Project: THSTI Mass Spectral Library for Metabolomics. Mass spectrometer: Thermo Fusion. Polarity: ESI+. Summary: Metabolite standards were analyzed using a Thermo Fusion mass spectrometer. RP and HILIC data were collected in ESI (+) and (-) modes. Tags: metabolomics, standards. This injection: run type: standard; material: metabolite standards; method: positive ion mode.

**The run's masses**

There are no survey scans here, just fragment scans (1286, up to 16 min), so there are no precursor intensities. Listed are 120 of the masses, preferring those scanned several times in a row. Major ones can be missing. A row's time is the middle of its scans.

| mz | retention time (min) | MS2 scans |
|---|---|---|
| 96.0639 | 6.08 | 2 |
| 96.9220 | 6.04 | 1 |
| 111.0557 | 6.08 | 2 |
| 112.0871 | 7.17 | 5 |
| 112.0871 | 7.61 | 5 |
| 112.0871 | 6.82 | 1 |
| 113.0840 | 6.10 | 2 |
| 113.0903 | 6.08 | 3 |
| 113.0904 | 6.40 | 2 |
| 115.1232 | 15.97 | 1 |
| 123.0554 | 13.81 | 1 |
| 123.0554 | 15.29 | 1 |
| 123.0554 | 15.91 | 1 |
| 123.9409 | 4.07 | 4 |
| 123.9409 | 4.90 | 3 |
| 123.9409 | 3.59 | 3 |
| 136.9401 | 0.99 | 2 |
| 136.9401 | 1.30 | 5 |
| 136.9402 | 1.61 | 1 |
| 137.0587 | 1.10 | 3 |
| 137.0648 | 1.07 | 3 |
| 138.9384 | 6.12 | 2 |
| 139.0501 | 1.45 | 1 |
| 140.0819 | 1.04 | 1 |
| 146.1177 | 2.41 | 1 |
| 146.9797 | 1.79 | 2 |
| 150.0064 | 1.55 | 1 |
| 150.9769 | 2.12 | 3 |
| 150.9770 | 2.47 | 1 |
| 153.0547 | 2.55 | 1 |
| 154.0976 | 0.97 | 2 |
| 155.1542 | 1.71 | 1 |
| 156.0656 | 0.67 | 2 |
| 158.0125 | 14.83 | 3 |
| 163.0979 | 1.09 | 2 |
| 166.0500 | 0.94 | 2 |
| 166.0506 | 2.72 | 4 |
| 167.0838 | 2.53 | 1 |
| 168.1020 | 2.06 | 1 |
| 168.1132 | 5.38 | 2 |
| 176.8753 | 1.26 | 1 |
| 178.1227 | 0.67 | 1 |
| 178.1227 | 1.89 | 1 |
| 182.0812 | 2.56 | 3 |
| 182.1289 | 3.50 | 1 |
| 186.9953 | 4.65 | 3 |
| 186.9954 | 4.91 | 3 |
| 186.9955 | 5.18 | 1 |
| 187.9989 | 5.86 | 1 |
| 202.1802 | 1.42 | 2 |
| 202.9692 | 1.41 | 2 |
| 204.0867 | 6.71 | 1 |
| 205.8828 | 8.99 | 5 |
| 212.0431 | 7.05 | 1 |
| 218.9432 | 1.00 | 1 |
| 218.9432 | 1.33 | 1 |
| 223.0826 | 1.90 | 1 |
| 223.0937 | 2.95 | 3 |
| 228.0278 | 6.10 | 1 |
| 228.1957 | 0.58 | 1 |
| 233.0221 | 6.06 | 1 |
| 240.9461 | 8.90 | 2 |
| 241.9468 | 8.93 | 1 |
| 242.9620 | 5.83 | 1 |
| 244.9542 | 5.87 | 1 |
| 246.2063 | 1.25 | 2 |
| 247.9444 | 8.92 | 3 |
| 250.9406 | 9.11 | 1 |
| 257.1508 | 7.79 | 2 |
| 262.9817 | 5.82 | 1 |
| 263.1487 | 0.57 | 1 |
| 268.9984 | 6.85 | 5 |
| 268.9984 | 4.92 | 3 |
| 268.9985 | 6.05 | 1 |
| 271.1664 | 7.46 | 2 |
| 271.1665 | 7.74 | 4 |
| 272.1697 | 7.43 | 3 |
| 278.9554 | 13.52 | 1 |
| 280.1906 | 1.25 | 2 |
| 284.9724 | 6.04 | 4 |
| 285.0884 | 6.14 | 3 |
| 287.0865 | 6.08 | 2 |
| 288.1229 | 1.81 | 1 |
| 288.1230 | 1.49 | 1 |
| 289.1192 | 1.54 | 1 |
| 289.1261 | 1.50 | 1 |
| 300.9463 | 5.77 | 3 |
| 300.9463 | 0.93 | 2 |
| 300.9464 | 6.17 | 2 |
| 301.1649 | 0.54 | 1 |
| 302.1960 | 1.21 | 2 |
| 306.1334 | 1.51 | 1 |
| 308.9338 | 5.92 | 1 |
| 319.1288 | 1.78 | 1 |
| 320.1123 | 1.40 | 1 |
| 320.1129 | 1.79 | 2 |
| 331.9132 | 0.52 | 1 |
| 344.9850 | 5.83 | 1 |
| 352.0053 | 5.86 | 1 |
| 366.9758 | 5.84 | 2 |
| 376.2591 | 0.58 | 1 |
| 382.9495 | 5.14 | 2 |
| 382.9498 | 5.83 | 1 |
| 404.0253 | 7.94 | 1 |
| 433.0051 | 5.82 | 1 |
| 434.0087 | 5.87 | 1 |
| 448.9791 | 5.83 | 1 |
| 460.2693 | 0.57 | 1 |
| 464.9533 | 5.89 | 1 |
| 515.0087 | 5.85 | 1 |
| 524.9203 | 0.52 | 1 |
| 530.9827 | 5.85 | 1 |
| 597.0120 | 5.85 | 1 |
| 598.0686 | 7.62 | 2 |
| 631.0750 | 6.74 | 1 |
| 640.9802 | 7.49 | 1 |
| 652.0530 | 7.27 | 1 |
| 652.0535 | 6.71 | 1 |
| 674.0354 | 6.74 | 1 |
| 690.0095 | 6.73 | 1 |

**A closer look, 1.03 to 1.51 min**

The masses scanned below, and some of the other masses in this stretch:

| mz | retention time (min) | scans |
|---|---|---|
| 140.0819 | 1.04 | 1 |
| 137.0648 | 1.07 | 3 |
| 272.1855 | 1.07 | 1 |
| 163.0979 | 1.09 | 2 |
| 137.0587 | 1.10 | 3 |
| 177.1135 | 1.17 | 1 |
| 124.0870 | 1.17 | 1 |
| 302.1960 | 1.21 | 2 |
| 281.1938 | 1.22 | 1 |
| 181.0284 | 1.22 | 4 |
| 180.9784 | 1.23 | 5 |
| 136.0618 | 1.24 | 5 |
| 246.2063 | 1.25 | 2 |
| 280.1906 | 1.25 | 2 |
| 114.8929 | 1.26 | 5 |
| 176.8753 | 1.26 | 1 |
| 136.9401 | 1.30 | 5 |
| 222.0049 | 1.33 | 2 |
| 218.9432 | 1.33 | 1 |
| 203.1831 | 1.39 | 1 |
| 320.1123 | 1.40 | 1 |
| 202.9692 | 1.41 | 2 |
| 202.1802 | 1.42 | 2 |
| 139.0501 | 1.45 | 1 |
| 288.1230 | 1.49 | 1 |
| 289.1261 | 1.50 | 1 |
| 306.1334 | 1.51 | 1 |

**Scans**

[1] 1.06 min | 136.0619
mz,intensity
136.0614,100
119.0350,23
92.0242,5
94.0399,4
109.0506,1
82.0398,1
Neutral formula C5H5N5 ([M+H]+); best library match Adenine, SMILES Nc1ncnc2[nH]cnc12. Regioisomers cannot be ruled out by MS2. Compound class: Organoheterocyclic compounds > Imidazopyrimidines.
Assigned peaks: 136.0614 C5H6N5+ (precursor); 119.0350 C5H3N4+ loss of NH3; 109.0506 C4H5N4+ loss of HCN; 94.0399 C4H4N3+ loss of CH2N2; 92.0242 C4H2N3+ loss of CH4N2; 82.0398 C3H4N3+ loss of C2H2N2

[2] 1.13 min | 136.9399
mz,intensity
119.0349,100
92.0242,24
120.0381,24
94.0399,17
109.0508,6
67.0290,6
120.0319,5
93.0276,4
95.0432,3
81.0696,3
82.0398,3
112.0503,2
Unknown.

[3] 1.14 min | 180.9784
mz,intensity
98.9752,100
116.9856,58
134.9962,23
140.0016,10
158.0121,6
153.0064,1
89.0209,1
Reads as inorganic or metal-containing ion. Estimated probability 0.80.

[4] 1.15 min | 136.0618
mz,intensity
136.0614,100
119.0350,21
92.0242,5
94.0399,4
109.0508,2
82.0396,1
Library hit: Adenine; C5H5N5; [M+H]+; Nc1ncnc2[nH]cnc12. Class: Imidazopyrimidines.
Assigned peaks: 136.0614 C5H6N5+ (precursor); 119.0350 C5H3N4+ loss of NH3; 109.0508 C4H5N4+ loss of HCN; 94.0399 C4H4N3+ loss of CH2N2; 92.0242 C4H2N3+ loss of CH4N2; 82.0396 C3H4N3+ loss of C2H2N2

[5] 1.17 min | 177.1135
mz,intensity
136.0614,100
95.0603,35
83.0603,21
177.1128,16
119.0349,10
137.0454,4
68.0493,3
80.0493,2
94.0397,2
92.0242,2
Ion C9H13N4+, likely [M+H]+ of C9H12N4; structure open. Some main peaks are unassigned, so the spectrum may be mixed.

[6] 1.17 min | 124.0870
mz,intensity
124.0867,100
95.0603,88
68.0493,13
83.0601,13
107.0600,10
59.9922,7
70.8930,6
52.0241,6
Composition C6H10N3+; not identified further. Estimated probability 1.00.
Assigned peaks: 124.0867 C6H10N3+ (precursor); 107.0600 C6H7N2+ loss of NH3; 95.0603 C5H7N2+ loss of CH3N; 83.0601 C4H7N2+ loss of C2H3N; 68.0493 C4H6N+ loss of C2H4N2

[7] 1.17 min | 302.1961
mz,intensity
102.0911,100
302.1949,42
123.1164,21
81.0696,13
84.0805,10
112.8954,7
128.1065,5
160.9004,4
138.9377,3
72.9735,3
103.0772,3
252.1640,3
Tentatively CC1(C)CC(OC(=O)CCC(=O)O)CC(C)(C)N1CCO (C15H27NO5, [M+H]+). Estimated probability 0.64.
Assigned peaks: 302.1949 C15H28NO5+ (precursor); 128.1065 C7H14NO+; 123.1164 C9H15+; 102.0911 C5H12NO+; 84.0805 C5H10N+; 81.0696 C6H9+
Chance of each structure for C15H27NO5 [M+H]+: 64% CC1(C)CC(OC(=O)CCC(=O)O)CC(C)(C)N1CCO; 5% CC1(C)CC(O)CC(C)(C)N1CCOC(=O)CCC(=O)O; 4% CCON1C(C)(C)CC(OC(=O)CCC(=O)O)CC1(C)C; 3% CC(O)N1C(C)(C)CC(OC(=O)CCC(=O)O)CC1(C)C; 24% something else

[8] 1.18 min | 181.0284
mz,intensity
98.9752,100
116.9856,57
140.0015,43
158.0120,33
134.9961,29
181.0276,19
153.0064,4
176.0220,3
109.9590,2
Probably not a sample metabolite as such: calcium adduct ion, CaC6H9N2O2+. Estimated probability 0.89.

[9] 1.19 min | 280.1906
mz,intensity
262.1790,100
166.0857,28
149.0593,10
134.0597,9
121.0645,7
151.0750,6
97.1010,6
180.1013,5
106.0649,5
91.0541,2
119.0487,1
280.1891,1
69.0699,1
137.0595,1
Ion C16H26NO3+, likely [M+H]+ of C16H25NO3; structure open. Estimated probability 1.00.
Assigned peaks: 280.1891 C16H26NO3+ (precursor); 262.1790 C16H24NO2+ loss of H2O; 180.1013 C10H14NO2+; 166.0857 C9H12NO2+; 151.0750 C9H11O2+; 149.0593 C9H9O2+; 134.0597 C8H8NO+; 121.0645 C8H9O+; 106.0649 C7H8N+; 97.1010 C7H13+
Chance of each structure for C16H25NO3 [M+H]+: 10% COc1cc(C(O)CNCC2CCCCC2)ccc1O (in silico); 90% something else

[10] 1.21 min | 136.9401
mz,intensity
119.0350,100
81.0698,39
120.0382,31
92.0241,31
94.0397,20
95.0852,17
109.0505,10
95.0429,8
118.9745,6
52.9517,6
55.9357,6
Unassigned.

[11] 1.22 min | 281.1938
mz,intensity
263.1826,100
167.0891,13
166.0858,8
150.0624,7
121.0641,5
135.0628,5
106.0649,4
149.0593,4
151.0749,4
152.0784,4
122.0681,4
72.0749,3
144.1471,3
Composition C16H26NO3+; not identified further. What was isolated is the M+1 isotope of that ion.

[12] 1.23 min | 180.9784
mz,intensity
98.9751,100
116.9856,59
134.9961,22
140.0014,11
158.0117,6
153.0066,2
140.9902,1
Reads as inorganic or metal-containing ion. Estimated probability 0.80.

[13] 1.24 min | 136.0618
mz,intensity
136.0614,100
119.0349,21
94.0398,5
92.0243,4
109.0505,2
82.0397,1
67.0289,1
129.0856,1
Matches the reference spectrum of Adenine. Formula C5H5N5, ion [M+H]+, structure Nc1ncnc2[nH]cnc12.
Assigned peaks: 136.0614 C5H6N5+ (precursor); 119.0349 C5H3N4+ loss of NH3; 109.0505 C4H5N4+ loss of HCN; 94.0398 C4H4N3+ loss of CH2N2; 92.0243 C4H2N3+ loss of CH4N2; 82.0397 C3H4N3+ loss of C2H2N2; 67.0289 C3H3N2+ loss of C2H3N3

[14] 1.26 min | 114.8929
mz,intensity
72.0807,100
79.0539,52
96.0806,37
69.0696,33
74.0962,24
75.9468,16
Unknown.

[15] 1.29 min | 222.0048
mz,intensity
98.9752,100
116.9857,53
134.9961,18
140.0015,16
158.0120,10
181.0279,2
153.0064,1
Probably not a sample metabolite as such: calcium adduct ion, CaC6H9NO4Na+. Estimated probability 0.94.

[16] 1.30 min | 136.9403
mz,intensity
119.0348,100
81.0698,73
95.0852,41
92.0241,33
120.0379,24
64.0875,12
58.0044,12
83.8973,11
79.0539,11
Unknown.

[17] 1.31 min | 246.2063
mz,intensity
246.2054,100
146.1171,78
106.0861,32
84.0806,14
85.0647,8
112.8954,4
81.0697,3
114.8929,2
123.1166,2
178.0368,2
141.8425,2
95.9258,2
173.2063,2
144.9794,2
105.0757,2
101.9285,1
Ion C13H28NO3+, likely [M+H]+ of C13H27NO3; structure open. Estimated probability 0.99.
Assigned peaks: 246.2054 C13H28NO3+ (precursor); 146.1171 C7H16NO2+; 106.0861 C4H12NO2+; 85.0647 C5H9O+; 84.0806 C5H10N+
Chance of each structure for C13H27NO3 [M+H]+: 17% CC1(C)CC(O)CC(C)(C)N1CCOCCO (in silico); 9% CC(C)(O)CON1C(C)(C)CC(O)CC1(C)C; 74% something else

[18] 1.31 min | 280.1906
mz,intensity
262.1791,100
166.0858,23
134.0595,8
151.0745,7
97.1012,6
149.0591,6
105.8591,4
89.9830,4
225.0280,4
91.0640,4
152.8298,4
Ion C16H26NO3+, likely [M+H]+ of C16H25NO3; structure open. Estimated probability 0.98. Likely class: Phenols.
Assigned peaks: 262.1791 C16H24NO2+ loss of H2O; 166.0858 C9H12NO2+; 151.0745 C9H11O2+; 149.0591 C9H9O2+; 134.0595 C8H8NO+; 97.1012 C7H13+
Chance of each structure for C16H25NO3 [M+H]+: 10% COc1cc(C(O)CNCC2CCCCC2)ccc1O (in silico); 90% something else

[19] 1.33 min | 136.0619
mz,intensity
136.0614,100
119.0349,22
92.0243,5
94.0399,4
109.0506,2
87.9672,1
Composition C5H6N5+; not identified further. Estimated probability 1.00.
Assigned peaks: 136.0614 C5H6N5+ (precursor); 119.0349 C5H3N4+ loss of NH3; 109.0506 C4H5N4+ loss of HCN; 94.0399 C4H4N3+ loss of CH2N2; 92.0243 C4H2N3+ loss of CH4N2

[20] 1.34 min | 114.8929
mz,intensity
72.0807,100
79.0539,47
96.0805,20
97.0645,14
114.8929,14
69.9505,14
Unknown.

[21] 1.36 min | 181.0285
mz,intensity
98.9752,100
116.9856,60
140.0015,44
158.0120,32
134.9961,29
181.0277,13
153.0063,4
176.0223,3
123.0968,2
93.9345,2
Probably not a sample metabolite as such: calcium adduct ion, CaC6H9N2O2+. Estimated probability 0.89.

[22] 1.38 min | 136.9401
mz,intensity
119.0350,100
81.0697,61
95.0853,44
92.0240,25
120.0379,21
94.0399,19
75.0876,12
No confident match or formula.

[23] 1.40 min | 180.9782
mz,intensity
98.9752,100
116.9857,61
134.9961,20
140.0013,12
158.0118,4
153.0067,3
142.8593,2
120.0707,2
Reads as inorganic or metal-containing ion. Estimated probability 0.80.

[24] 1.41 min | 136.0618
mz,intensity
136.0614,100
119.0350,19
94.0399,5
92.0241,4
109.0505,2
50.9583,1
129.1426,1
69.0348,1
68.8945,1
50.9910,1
Composition C5H6N5+; not identified further. Estimated probability 1.00.
Assigned peaks: 136.0614 C5H6N5+ (precursor); 119.0350 C5H3N4+ loss of NH3; 109.0505 C4H5N4+ loss of HCN; 94.0399 C4H4N3+ loss of CH2N2; 92.0241 C4H2N3+ loss of CH4N2

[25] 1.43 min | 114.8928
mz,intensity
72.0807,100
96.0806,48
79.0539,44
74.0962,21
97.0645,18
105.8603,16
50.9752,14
Unknown.

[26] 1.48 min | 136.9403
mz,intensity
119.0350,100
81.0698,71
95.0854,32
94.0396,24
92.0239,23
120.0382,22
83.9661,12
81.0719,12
No annotation.

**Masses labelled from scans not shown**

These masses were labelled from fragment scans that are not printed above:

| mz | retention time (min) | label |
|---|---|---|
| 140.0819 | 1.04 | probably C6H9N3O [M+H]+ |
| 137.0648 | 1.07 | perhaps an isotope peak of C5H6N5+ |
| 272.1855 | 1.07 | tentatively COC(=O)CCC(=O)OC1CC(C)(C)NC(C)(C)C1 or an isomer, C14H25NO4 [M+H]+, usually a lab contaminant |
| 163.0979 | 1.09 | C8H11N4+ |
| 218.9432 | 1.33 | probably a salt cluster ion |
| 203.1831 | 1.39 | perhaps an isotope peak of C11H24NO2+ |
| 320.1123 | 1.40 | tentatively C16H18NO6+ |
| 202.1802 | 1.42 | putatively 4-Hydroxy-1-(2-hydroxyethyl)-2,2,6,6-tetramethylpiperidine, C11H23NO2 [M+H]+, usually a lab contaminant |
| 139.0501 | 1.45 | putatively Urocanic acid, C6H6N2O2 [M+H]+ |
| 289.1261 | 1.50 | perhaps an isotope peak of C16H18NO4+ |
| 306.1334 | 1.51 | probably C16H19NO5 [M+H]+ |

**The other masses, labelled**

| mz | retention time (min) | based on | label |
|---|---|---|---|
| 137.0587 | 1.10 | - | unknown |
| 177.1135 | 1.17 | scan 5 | probably C9H12N4 [M+H]+ (the spectrum may be mixed) |
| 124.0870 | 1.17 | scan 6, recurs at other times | C6H10N3+ (perhaps background, or a peak's tail) |
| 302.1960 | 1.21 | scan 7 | tentatively CC1(C)CC(OC(=O)CCC(=O)O)CC(C)(C)N1CCO, C15H27NO5 [M+H]+, usually a lab contaminant |
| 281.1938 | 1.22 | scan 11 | perhaps an isotope peak of C16H26NO3+ |
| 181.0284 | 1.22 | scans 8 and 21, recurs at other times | probably a calcium adduct ion (perhaps background, or a peak's tail) |
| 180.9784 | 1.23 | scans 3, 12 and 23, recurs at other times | probably an inorganic or metal-containing ion (perhaps background, or a peak's tail) |
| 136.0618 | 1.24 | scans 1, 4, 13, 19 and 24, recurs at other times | putatively Adenine, C5H5N5 [M+H]+ (perhaps background, or a peak's tail) |
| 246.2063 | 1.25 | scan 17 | probably C13H27NO3 [M+H]+ |
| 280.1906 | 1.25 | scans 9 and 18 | probably C16H25NO3 [M+H]+ |
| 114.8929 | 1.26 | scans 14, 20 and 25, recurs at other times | unknown (perhaps background, or a peak's tail) |
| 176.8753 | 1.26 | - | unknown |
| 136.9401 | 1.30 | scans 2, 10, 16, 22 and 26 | unknown |
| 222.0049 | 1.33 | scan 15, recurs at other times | probably a calcium adduct ion (perhaps background, or a peak's tail) |
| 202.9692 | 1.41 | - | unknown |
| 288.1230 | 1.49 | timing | probably [M+H-H2O]+ of the molecule that gives 306.1334 (C16H19NO5) |

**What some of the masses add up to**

- At 1.51 min, 2 masses probably come from one molecule, C16H19NO5: 306.1334 [M+H]+ and 288.1230 [M+H-H2O]+.